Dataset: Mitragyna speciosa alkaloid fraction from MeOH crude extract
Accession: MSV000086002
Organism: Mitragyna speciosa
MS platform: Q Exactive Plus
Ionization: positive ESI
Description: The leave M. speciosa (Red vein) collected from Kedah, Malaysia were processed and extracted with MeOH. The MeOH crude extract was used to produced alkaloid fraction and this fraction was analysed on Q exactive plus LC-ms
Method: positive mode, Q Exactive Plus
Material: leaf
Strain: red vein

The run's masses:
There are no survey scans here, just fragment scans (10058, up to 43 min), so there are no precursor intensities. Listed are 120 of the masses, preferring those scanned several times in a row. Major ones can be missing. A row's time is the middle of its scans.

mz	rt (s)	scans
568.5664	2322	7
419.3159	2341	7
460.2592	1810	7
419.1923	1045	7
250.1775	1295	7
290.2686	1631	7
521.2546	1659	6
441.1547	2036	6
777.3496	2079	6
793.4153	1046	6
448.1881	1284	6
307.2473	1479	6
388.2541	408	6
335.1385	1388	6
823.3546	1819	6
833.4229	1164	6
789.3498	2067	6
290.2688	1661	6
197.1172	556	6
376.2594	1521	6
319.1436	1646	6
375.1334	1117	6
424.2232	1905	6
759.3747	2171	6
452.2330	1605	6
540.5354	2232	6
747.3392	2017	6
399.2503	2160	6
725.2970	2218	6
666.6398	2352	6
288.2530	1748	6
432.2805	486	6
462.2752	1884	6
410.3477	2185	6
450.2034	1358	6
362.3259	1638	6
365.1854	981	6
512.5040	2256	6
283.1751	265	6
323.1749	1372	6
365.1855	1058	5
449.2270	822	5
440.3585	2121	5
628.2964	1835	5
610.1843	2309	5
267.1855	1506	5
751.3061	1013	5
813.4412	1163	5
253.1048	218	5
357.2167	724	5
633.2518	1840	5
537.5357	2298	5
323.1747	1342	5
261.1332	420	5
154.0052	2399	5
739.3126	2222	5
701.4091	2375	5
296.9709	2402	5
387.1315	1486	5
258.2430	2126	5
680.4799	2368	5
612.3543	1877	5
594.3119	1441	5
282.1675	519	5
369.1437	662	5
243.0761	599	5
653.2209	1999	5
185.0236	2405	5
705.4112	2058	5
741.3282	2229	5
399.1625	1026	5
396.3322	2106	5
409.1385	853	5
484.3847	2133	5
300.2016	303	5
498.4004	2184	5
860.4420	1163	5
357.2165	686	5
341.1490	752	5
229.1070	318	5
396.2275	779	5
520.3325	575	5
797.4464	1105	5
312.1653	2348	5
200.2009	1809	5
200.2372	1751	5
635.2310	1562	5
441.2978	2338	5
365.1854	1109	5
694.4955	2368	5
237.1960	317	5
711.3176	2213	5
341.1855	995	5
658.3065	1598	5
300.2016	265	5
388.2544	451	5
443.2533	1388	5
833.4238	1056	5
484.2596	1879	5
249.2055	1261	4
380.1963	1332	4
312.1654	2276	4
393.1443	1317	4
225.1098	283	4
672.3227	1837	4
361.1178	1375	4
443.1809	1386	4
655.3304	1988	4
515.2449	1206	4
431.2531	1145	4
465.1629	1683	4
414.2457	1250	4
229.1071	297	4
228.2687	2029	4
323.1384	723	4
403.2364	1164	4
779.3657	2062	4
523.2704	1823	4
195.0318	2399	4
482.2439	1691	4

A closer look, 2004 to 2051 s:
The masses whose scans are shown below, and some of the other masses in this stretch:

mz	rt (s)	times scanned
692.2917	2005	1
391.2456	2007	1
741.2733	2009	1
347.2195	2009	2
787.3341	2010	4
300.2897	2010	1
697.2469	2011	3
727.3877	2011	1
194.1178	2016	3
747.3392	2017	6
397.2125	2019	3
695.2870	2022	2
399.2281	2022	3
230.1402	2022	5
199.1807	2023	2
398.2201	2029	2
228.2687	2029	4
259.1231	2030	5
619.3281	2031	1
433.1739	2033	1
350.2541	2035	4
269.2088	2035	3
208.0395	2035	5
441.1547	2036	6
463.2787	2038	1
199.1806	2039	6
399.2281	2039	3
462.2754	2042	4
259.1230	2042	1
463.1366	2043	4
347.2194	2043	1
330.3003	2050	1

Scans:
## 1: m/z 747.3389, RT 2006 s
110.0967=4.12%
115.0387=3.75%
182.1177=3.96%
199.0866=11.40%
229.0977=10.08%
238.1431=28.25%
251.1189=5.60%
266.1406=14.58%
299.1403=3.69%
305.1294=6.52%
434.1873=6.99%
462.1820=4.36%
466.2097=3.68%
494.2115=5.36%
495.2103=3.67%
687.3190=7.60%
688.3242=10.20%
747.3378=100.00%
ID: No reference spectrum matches. No confident formula. Losses from the precursor: C2H4O2 to 687.3190. Low-mass fragments fit 115.0387 C5H7O3+, 110.0967 C7H12N+.

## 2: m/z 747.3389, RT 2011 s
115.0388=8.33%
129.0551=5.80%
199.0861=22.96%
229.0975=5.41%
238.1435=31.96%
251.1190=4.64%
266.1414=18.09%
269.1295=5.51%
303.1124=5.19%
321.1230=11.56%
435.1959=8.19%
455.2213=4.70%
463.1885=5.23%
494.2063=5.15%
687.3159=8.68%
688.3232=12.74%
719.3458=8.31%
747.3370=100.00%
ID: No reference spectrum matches. No confident formula. Losses from the precursor: CO to 719.3458, C2H4O2 to 687.3159. Low-mass fragments fit 129.0551 C6H9O3+, 115.0388 C5H7O3+.

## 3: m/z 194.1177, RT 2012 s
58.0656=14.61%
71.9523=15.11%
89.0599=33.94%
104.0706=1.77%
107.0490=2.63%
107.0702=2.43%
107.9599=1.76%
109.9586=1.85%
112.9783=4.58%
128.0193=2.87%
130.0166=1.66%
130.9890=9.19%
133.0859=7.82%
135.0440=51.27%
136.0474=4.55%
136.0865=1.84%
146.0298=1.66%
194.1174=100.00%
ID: Ion formula probably C11H16NO2+. The call may need more than this one scan. Confidence 0.76.
Peak assignments: m/z 194.1174 C11H16NO2+ (precursor) | m/z 135.0440 C8H7O2+ (loss of C3H9N) | m/z 107.0490 C7H7O+ (loss of C4H9NO) | m/z 58.0656 C3H8N+ (loss of C8H8O2)

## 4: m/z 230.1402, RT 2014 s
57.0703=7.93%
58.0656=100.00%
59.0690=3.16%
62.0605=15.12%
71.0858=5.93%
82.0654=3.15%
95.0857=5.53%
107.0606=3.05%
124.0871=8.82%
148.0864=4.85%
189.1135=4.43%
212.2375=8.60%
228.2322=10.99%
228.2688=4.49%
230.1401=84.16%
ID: Ion formula probably C12H16N5+. Confidence 0.64.
Structure candidates for C12H15N5 [M+H]+, most likely first: Cc1cc(C)nc(Nc2nc(C)cc(C)n2)n1 0.12 | Cc1cc(Nc2cc(C)nc(C)n2)nc(C)n1 0.12 | Cc1cc(Nc2nc(C)cc(C)n2)nc(C)n1 (in silico) 0.04 | none of these 0.72
Peak assignments: m/z 230.1401 C12H16N5+ (precursor) | m/z 189.1135 C10H13N4+ (loss of C2H3N) | m/z 148.0864 C8H10N3+ (loss of C4H6N2) | m/z 124.0871 C6H10N3+ (loss of C6H6N2) | m/z 95.0857 C7H11+ (loss of C5H5N5) | m/z 71.0858 C5H11+ (loss of C7H5N5) | m/z 58.0656 C3H8N+ (loss of C9H8N4) | m/z 57.0703 C4H9+ (loss of C8H7N5)

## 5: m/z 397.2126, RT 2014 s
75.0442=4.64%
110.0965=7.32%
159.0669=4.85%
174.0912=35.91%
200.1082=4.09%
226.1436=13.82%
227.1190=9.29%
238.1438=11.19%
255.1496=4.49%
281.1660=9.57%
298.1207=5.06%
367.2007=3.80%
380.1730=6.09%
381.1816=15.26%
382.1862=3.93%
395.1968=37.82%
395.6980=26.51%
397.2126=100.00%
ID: Likely formula C23H28N2O4 ([M+H]+, ion C23H29N2O4+). Confidence 0.96.
Structure candidates, most likely first: Paynantheine, C=CC1CN2CCc3c([nH]c4cccc(OC)c34)C2CC1C(=COC)C(=O)OC as [M+H]+ 0.08 | 7-Hydroxymitragynine, CCC1CN2CCC3(O)C(=Nc4cccc(OC)c43)C2CC1C(=COC)C(=O)OC as [M+H-H2O]+ 0.08 | none of these 0.84
Peak assignments: m/z 397.2126 C23H29N2O4+ (precursor) | m/z 381.1816 C22H25N2O4+ (loss of CH4) | m/z 367.2007 C22H27N2O3+ (loss of CH2O) | m/z 298.1207 C18H18O4+• | m/z 281.1660 C18H21N2O+ (loss of C5H8O3) | m/z 255.1496 C16H19N2O+ (loss of C7H10O3) | m/z 238.1438 C13H20NO3+ (loss of C10H9NO) | m/z 227.1190 C14H15N2O+ (loss of C9H14O3) | m/z 226.1436 C12H20NO3+ (loss of C11H9NO) | m/z 200.1082 C13H14NO+ (loss of C10H15NO3) | m/z 174.0912 C11H12NO+ | m/z 110.0965 C7H12N+ | m/z 75.0442 C3H7O2+

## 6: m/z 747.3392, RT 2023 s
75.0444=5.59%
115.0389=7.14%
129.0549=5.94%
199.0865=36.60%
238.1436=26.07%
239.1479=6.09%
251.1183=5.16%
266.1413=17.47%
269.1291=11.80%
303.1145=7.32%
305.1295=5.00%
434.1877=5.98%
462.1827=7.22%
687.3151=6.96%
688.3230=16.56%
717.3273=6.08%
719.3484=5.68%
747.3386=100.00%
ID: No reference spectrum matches. Ranked ion formulas (unconfirmed): C30H55N2O19+ 0.10. Losses from the precursor: CH2O to 717.3273. Low-mass fragments fit 129.0549 C6H9O3+, 115.0389 C5H7O3+, 75.0444 C3H7O2+.

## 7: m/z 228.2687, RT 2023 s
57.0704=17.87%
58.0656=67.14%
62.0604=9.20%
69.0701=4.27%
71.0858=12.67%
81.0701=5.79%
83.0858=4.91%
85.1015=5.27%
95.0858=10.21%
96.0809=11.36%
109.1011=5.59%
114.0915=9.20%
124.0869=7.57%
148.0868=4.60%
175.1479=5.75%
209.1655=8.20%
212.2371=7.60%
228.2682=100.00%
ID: Composition C15H34N+; not identified further. Confidence 1.00.
Peak assignments: m/z 228.2682 C15H34N+ (precursor) | m/z 212.2371 C14H30N+ (loss of CH4) | m/z 85.1015 C6H13+ (loss of C9H21N) | m/z 83.0858 C6H11+ | m/z 71.0858 C5H11+ (loss of C10H23N) | m/z 69.0701 C5H9+ | m/z 57.0704 C4H9+ (loss of C11H25N)

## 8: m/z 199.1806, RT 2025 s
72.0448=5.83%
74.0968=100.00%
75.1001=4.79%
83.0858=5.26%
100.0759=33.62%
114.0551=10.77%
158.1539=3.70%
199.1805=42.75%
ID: Likely formula C11H22N2O ([M+H]+, ion C11H23N2O+). Confidence 0.95.
Structure candidates for C11H22N2O [M+H]+, most likely first: 3-cyclohexyl-1,1-diethylurea, CCN(CC)C(=O)NC1CCCCC1 0.20 | none of these 0.80
Peak assignments: m/z 199.1805 C11H23N2O+ (precursor) | m/z 100.0759 C5H10NO+ (loss of C6H13N) | m/z 83.0858 C6H11+ (loss of C5H12N2O) | m/z 74.0968 C4H12N+ (loss of C7H11NO) | m/z 72.0448 C3H6NO+ (loss of C8H17N)

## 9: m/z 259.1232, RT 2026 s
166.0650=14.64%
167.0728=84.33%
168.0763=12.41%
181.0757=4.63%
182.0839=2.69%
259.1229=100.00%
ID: Likely formula C18H14N2 ([M+H]+, ion C18H15N2+). Confidence 0.99. Class: Indoles and derivatives.
Structure candidates for C18H14N2 [M+H]+, most likely first: N-phenylcarbazol-9-amine, c1ccc(Nn2c3ccccc3c3ccccc32)cc1 0.39 | none of these 0.61
Peak assignments: m/z 259.1229 C18H15N2+ (precursor) | m/z 181.0757 C12H9N2+ (loss of C6H6) | m/z 167.0728 C12H9N+• | m/z 166.0650 C12H8N+ (loss of C6H7N)

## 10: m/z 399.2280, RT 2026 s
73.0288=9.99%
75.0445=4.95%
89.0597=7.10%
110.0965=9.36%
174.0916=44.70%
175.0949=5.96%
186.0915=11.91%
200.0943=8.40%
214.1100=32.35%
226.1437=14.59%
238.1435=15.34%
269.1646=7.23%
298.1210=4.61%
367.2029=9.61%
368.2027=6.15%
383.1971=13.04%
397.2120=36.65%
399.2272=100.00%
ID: Tentatively Mitragynine, CCC1CN2CCc3c([nH]c4cccc(OC)c34)C2CC1C(=COC)C(=O)OC (C23H30N2O4, [M+H]+). Confidence 0.57.
Structure candidates for C23H30N2O4 [M+H]+, most likely first: Mitragynine, CCC1CN2CCc3c([nH]c4cccc(OC)c34)C2CC1C(=COC)C(=O)OC 0.57 | CCC1(C=C(OC)C(=O)OC)CCCN2CCc3c([nH]c4ccc(OC)cc34)C21 0.06 | CCC1CN2CCC3(O)C(=Nc4cccc(C)c43)C2CC1C(=COC)C(=O)OC 0.05 | CCC1CN2CCc3c([nH]c4cccc(OC)c34)C2CC1C(=CCO)C(=O)OC 0.04 | CCC1CN2CCc3c([nH]c4cccc(OC)c34)C2CC1C(=COC)C(=O)CO 0.03 | none of these 0.25
Peak assignments: m/z 399.2272 C23H31N2O4+ (precursor) | m/z 383.1971 C22H27N2O4+ (loss of CH4) | m/z 367.2029 C22H27N2O3+ (loss of CH4O) | m/z 298.1210 C18H18O4+• | m/z 269.1646 C17H21N2O+ (loss of C6H10O3) | m/z 238.1435 C13H20NO3+ (loss of C10H11NO) | m/z 226.1437 C12H20NO3+ (loss of C11H11NO) | m/z 214.1100 C13H14N2O+• | m/z 200.0943 C12H12N2O+• | m/z 186.0915 C12H12NO+ | m/z 174.0916 C11H12NO+ | m/z 110.0965 C7H12N+ | m/z 75.0445 C3H7O2+ | m/z 73.0288 C3H5O2+

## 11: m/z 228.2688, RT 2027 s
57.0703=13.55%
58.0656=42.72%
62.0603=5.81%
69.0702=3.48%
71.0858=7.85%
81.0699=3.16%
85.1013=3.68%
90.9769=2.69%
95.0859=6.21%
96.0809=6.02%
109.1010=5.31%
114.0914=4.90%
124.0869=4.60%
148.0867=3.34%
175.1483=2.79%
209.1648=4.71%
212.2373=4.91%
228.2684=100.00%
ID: Composition C15H34N+; not identified further. Confidence 1.00.
Peak assignments: m/z 228.2684 C15H34N+ (precursor) | m/z 212.2373 C14H30N+ (loss of CH4) | m/z 85.1013 C6H13+ (loss of C9H21N) | m/z 71.0858 C5H11+ (loss of C10H23N) | m/z 69.0702 C5H9+ | m/z 57.0703 C4H9+ (loss of C11H25N)

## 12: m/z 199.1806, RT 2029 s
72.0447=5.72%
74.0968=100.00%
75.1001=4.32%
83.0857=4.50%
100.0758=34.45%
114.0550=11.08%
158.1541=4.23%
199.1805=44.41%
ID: Likely formula C11H22N2O ([M+H]+, ion C11H23N2O+). Confidence 0.95.
Structure candidates for C11H22N2O [M+H]+, most likely first: 3-cyclohexyl-1,1-diethylurea, CCN(CC)C(=O)NC1CCCCC1 0.20 | none of these 0.80
Peak assignments: m/z 199.1805 C11H23N2O+ (precursor) | m/z 158.1541 C9H20NO+ (loss of C2H3N) | m/z 100.0758 C5H10NO+ (loss of C6H13N) | m/z 83.0857 C6H11+ (loss of C5H12N2O) | m/z 74.0968 C4H12N+ (loss of C7H11NO) | m/z 72.0447 C3H6NO+ (loss of C8H17N)

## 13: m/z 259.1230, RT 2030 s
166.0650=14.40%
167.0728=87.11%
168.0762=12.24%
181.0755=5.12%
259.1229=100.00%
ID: Likely formula C18H14N2 ([M+H]+, ion C18H15N2+). Confidence 0.99. Class: Indoles and derivatives.
Structure candidates for C18H14N2 [M+H]+, most likely first: N-phenylcarbazol-9-amine, c1ccc(Nn2c3ccccc3c3ccccc32)cc1 0.39 | none of these 0.61
Peak assignments: m/z 259.1229 C18H15N2+ (precursor) | m/z 181.0755 C12H9N2+ (loss of C6H6) | m/z 167.0728 C12H9N+• | m/z 166.0650 C12H8N+ (loss of C6H7N)

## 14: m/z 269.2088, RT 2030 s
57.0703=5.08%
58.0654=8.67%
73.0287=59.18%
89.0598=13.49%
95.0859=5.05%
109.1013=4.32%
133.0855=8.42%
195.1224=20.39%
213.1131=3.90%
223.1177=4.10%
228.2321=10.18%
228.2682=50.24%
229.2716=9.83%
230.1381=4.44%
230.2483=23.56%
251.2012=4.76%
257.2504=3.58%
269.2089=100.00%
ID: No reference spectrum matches. No confident formula. Low-mass fragments fit 89.0598 C4H9O2+, 58.0654 C3H8N+, 57.0703 C4H9+. Commonly read as 89.0598 (polyethylene glycol unit), though other structures fit.

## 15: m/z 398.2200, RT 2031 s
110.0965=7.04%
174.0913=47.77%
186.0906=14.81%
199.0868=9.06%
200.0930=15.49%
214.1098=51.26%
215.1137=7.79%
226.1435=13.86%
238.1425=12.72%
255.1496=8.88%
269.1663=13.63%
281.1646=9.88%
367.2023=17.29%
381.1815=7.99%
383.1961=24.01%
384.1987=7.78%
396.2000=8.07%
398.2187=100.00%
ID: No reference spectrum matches. No confident formula. Low-mass fragments fit 110.0965 C7H12N+.

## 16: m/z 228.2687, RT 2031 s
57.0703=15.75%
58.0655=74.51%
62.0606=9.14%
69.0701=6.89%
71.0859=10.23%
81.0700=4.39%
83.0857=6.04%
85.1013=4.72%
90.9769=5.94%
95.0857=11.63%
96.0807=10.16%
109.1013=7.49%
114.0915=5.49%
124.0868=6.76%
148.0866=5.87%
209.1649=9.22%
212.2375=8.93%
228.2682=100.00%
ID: Composition C15H34N+; not identified further. Confidence 1.00.
Peak assignments: m/z 228.2682 C15H34N+ (precursor) | m/z 212.2375 C14H30N+ (loss of CH4) | m/z 85.1013 C6H13+ (loss of C9H21N) | m/z 83.0857 C6H11+ | m/z 71.0859 C5H11+ (loss of C10H23N) | m/z 69.0701 C5H9+ | m/z 57.0703 C4H9+ (loss of C11H25N)

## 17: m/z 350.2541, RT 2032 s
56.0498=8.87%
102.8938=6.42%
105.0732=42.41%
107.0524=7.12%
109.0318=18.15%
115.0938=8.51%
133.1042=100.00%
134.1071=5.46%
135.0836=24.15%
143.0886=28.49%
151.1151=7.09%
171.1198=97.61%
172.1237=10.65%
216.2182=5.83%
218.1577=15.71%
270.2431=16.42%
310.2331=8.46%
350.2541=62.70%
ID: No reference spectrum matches. No confident formula. Low-mass fragments fit 56.0498 C3H6N+.

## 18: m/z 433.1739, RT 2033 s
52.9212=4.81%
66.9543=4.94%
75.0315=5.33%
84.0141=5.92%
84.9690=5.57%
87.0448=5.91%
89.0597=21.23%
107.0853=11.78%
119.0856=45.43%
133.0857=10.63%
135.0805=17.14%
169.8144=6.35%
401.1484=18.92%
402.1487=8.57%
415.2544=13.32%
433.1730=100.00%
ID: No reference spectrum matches. No confident formula. Losses from the precursor: CH4O to 401.1484. Low-mass fragments fit 119.0856 C9H11+, 107.0853 C8H11+, 89.0597 C4H9O2+, 87.0448 C4H7O2+. Commonly read as 89.0597 (polyethylene glycol unit), though other structures fit.

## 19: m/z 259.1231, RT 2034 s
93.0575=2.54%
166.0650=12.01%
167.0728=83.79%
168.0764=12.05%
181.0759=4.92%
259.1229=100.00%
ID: Likely formula C18H14N2 ([M+H]+, ion C18H15N2+). Confidence 0.99.
Structure candidates for C18H14N2 [M+H]+, most likely first: N-phenylcarbazol-9-amine, c1ccc(Nn2c3ccccc3c3ccccc32)cc1 0.39 | none of these 0.61
Peak assignments: m/z 259.1229 C18H15N2+ (precursor) | m/z 181.0759 C12H9N2+ (loss of C6H6) | m/z 167.0728 C12H9N+• | m/z 166.0650 C12H8N+ (loss of C6H7N)

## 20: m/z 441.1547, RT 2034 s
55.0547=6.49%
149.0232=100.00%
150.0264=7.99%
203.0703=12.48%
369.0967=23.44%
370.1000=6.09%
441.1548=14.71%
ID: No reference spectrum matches. No confident formula. Low-mass fragments fit 55.0547 C4H7+.

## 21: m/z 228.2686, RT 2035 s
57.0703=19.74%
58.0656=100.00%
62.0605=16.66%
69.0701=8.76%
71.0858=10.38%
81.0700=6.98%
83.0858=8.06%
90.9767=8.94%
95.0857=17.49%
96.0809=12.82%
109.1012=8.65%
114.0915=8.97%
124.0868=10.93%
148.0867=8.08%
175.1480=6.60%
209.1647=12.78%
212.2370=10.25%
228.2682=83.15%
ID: Composition C15H34N+; not identified further. Confidence 1.00.
Peak assignments: m/z 228.2682 C15H34N+ (precursor) | m/z 212.2370 C14H30N+ (loss of CH4) | m/z 83.0858 C6H11+ | m/z 71.0858 C5H11+ (loss of C10H23N) | m/z 69.0701 C5H9+ | m/z 57.0703 C4H9+ (loss of C11H25N)

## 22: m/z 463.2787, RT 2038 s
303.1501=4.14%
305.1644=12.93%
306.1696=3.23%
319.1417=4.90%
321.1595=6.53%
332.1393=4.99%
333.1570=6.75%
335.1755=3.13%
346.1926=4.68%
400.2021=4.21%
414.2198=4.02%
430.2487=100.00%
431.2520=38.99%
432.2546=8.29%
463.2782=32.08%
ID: Ion formula probably C28H36N3O3+. What was isolated is the M+1 isotope of that ion. Confidence 0.80.

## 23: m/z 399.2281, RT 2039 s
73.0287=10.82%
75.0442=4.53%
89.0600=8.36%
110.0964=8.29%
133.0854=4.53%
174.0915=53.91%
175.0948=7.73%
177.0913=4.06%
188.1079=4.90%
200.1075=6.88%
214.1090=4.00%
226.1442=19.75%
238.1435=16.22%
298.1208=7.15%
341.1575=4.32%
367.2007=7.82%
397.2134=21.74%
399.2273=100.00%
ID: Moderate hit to Mitragynine, CCC1CN2CCc3c([nH]c4cccc(OC)c34)C2CC1C(=COC)C(=O)OC; C23H30N2O4 as [M+H]+. The formula is firmer than the structure.
Peak assignments: m/z 399.2273 C23H31N2O4+ (precursor) | m/z 367.2007 C22H27N2O3+ (loss of CH4O) | m/z 238.1435 C13H20NO3+ (loss of C10H11NO) | m/z 226.1442 C12H20NO3+ (loss of C11H11NO) | m/z 200.1075 C13H14NO+ (loss of C10H17NO3) | m/z 174.0915 C11H12NO+ | m/z 110.0964 C7H12N+

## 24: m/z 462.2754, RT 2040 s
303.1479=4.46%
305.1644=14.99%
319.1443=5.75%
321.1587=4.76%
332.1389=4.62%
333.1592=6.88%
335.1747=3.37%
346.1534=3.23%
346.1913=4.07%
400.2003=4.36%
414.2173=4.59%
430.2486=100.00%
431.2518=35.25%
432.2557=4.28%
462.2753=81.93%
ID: Ion formula probably C28H36N3O3+. Confidence 0.86.
Peak assignments: m/z 462.2753 C28H36N3O3+ (precursor) | m/z 430.2486 C27H32N3O2+ (loss of CH4O) | m/z 414.2173 C26H28N3O2+ | m/z 400.2003 C25H26N3O2+ | m/z 346.1913 C22H24N3O+ (loss of C6H12O2) | m/z 333.1592 C21H21N2O2+ (loss of C7H15NO) | m/z 332.1389 C20H18N3O2+ (loss of C8H18O) | m/z 321.1587 C20H21N2O2+ (loss of C8H15NO) | m/z 319.1443 C20H19N2O2+ (loss of C8H17NO) | m/z 305.1644 C20H21N2O+ (loss of C8H15NO2) | m/z 303.1479 C20H19N2O+ (loss of C8H17NO2)

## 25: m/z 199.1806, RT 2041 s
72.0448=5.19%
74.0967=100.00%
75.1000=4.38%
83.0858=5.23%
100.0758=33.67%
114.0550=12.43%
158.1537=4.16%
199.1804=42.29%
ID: Likely formula C11H22N2O ([M+H]+, ion C11H23N2O+). Confidence 0.95.
Structure candidates for C11H22N2O [M+H]+, most likely first: 3-cyclohexyl-1,1-diethylurea, CCN(CC)C(=O)NC1CCCCC1 0.20 | none of these 0.80
Peak assignments: m/z 199.1804 C11H23N2O+ (precursor) | m/z 158.1537 C9H20NO+ (loss of C2H3N) | m/z 100.0758 C5H10NO+ (loss of C6H13N) | m/z 83.0858 C6H11+ (loss of C5H12N2O) | m/z 74.0967 C4H12N+ (loss of C7H11NO) | m/z 72.0448 C3H6NO+ (loss of C8H17N)

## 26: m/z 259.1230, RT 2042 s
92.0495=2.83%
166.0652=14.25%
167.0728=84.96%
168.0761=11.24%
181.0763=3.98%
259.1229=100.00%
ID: Likely formula C18H14N2 ([M+H]+, ion C18H15N2+). Confidence 0.99.
Structure candidates for C18H14N2 [M+H]+, most likely first: N-phenylcarbazol-9-amine, c1ccc(Nn2c3ccccc3c3ccccc32)cc1 0.39 | none of these 0.61
Peak assignments: m/z 259.1229 C18H15N2+ (precursor) | m/z 181.0763 C12H9N2+ (loss of C6H6) | m/z 167.0728 C12H9N+• | m/z 166.0652 C12H8N+ (loss of C6H7N)

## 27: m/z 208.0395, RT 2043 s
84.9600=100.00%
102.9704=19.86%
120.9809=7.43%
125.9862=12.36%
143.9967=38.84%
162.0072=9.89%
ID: Reads as calcium adduct ion (CaC7H10N3O2+). Confidence 0.80.

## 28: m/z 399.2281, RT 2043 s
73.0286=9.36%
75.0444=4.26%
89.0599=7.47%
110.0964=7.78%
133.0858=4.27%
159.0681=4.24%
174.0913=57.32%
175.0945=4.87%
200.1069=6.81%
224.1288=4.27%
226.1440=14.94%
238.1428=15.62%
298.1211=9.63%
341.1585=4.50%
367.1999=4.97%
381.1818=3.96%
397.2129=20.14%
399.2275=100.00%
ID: [M+H]+ of C23H30N2O4. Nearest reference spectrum Mitragynine, CCC1CN2CCc3c([nH]c4cccc(OC)c34)C2CC1C(=COC)C(=O)OC; the fit is partial, so an isomer is as likely.
Peak assignments: m/z 399.2275 C23H31N2O4+ (precursor) | m/z 367.1999 C22H27N2O3+ (loss of CH4O) | m/z 238.1428 C13H20NO3+ (loss of C10H11NO) | m/z 226.1440 C12H20NO3+ (loss of C11H11NO) | m/z 200.1069 C13H14NO+ (loss of C10H17NO3) | m/z 174.0913 C11H12NO+ | m/z 110.0964 C7H12N+

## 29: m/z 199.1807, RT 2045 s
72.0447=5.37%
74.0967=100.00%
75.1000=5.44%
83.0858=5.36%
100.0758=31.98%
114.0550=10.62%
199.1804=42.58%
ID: Likely formula C11H22N2O ([M+H]+, ion C11H23N2O+). Confidence 0.95. Class: Organic carbonic acids and derivatives.
Structure candidates for C11H22N2O [M+H]+, most likely first: 3-cyclohexyl-1,1-diethylurea, CCN(CC)C(=O)NC1CCCCC1 0.20 | none of these 0.80
Peak assignments: m/z 199.1804 C11H23N2O+ (precursor) | m/z 100.0758 C5H10NO+ (loss of C6H13N) | m/z 83.0858 C6H11+ (loss of C5H12N2O) | m/z 74.0967 C4H12N+ (loss of C7H11NO) | m/z 72.0447 C3H6NO+ (loss of C8H17N)

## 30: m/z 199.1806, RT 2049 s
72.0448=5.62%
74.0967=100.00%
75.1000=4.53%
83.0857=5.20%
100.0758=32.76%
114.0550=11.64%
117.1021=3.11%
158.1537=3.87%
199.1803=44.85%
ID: Likely formula C11H22N2O ([M+H]+, ion C11H23N2O+). Confidence 0.94. Class: Organic carbonic acids and derivatives.
Structure candidates for C11H22N2O [M+H]+, most likely first: 3-cyclohexyl-1,1-diethylurea, CCN(CC)C(=O)NC1CCCCC1 0.20 | none of these 0.80
Peak assignments: m/z 199.1803 C11H23N2O+ (precursor) | m/z 100.0758 C5H10NO+ (loss of C6H13N) | m/z 83.0857 C6H11+ (loss of C5H12N2O) | m/z 74.0967 C4H12N+ (loss of C7H11NO) | m/z 72.0448 C3H6NO+ (loss of C8H17N)

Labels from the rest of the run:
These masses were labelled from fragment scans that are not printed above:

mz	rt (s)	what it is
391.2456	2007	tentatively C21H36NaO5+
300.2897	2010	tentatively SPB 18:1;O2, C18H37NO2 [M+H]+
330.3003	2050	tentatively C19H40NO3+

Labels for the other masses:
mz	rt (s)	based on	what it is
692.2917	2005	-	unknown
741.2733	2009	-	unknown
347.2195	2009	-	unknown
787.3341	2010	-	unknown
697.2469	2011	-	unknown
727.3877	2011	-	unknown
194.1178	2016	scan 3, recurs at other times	tentatively C11H16NO2+ (perhaps background, or a peak's tail)
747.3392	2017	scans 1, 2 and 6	unknown
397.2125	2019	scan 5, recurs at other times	probably C23H28N2O4 [M+H]+ (perhaps background, or a peak's tail)
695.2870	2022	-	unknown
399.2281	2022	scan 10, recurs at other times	tentatively Mitragynine, C23H30N2O4 [M+H]+ (perhaps background, or a peak's tail)
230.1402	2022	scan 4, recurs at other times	tentatively C12H16N5+ (perhaps background, or a peak's tail)
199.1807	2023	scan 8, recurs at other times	probably C11H22N2O [M+H]+ (perhaps background, or a peak's tail)
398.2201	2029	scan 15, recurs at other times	unknown (perhaps background, or a peak's tail)
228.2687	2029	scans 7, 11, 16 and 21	C15H34N+
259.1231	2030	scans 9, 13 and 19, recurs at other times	probably C18H14N2 [M+H]+ (perhaps background, or a peak's tail)
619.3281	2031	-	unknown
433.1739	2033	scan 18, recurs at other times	unknown (perhaps background, or a peak's tail)
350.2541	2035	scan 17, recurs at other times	unknown (perhaps background, or a peak's tail)
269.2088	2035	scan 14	unknown
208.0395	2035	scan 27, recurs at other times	probably a calcium adduct ion (perhaps background, or a peak's tail)
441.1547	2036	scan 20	unknown
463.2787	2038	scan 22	perhaps an isotope peak of C28H36N3O3+
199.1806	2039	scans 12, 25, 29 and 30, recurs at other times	probably C11H22N2O [M+H]+ (perhaps background, or a peak's tail)
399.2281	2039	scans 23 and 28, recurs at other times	tentatively Mitragynine or an isomer, C23H30N2O4 [M+H]+ (perhaps background, or a peak's tail)
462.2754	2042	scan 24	tentatively C28H36N3O3+
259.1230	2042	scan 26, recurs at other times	probably C18H14N2 [M+H]+ (perhaps background, or a peak's tail)
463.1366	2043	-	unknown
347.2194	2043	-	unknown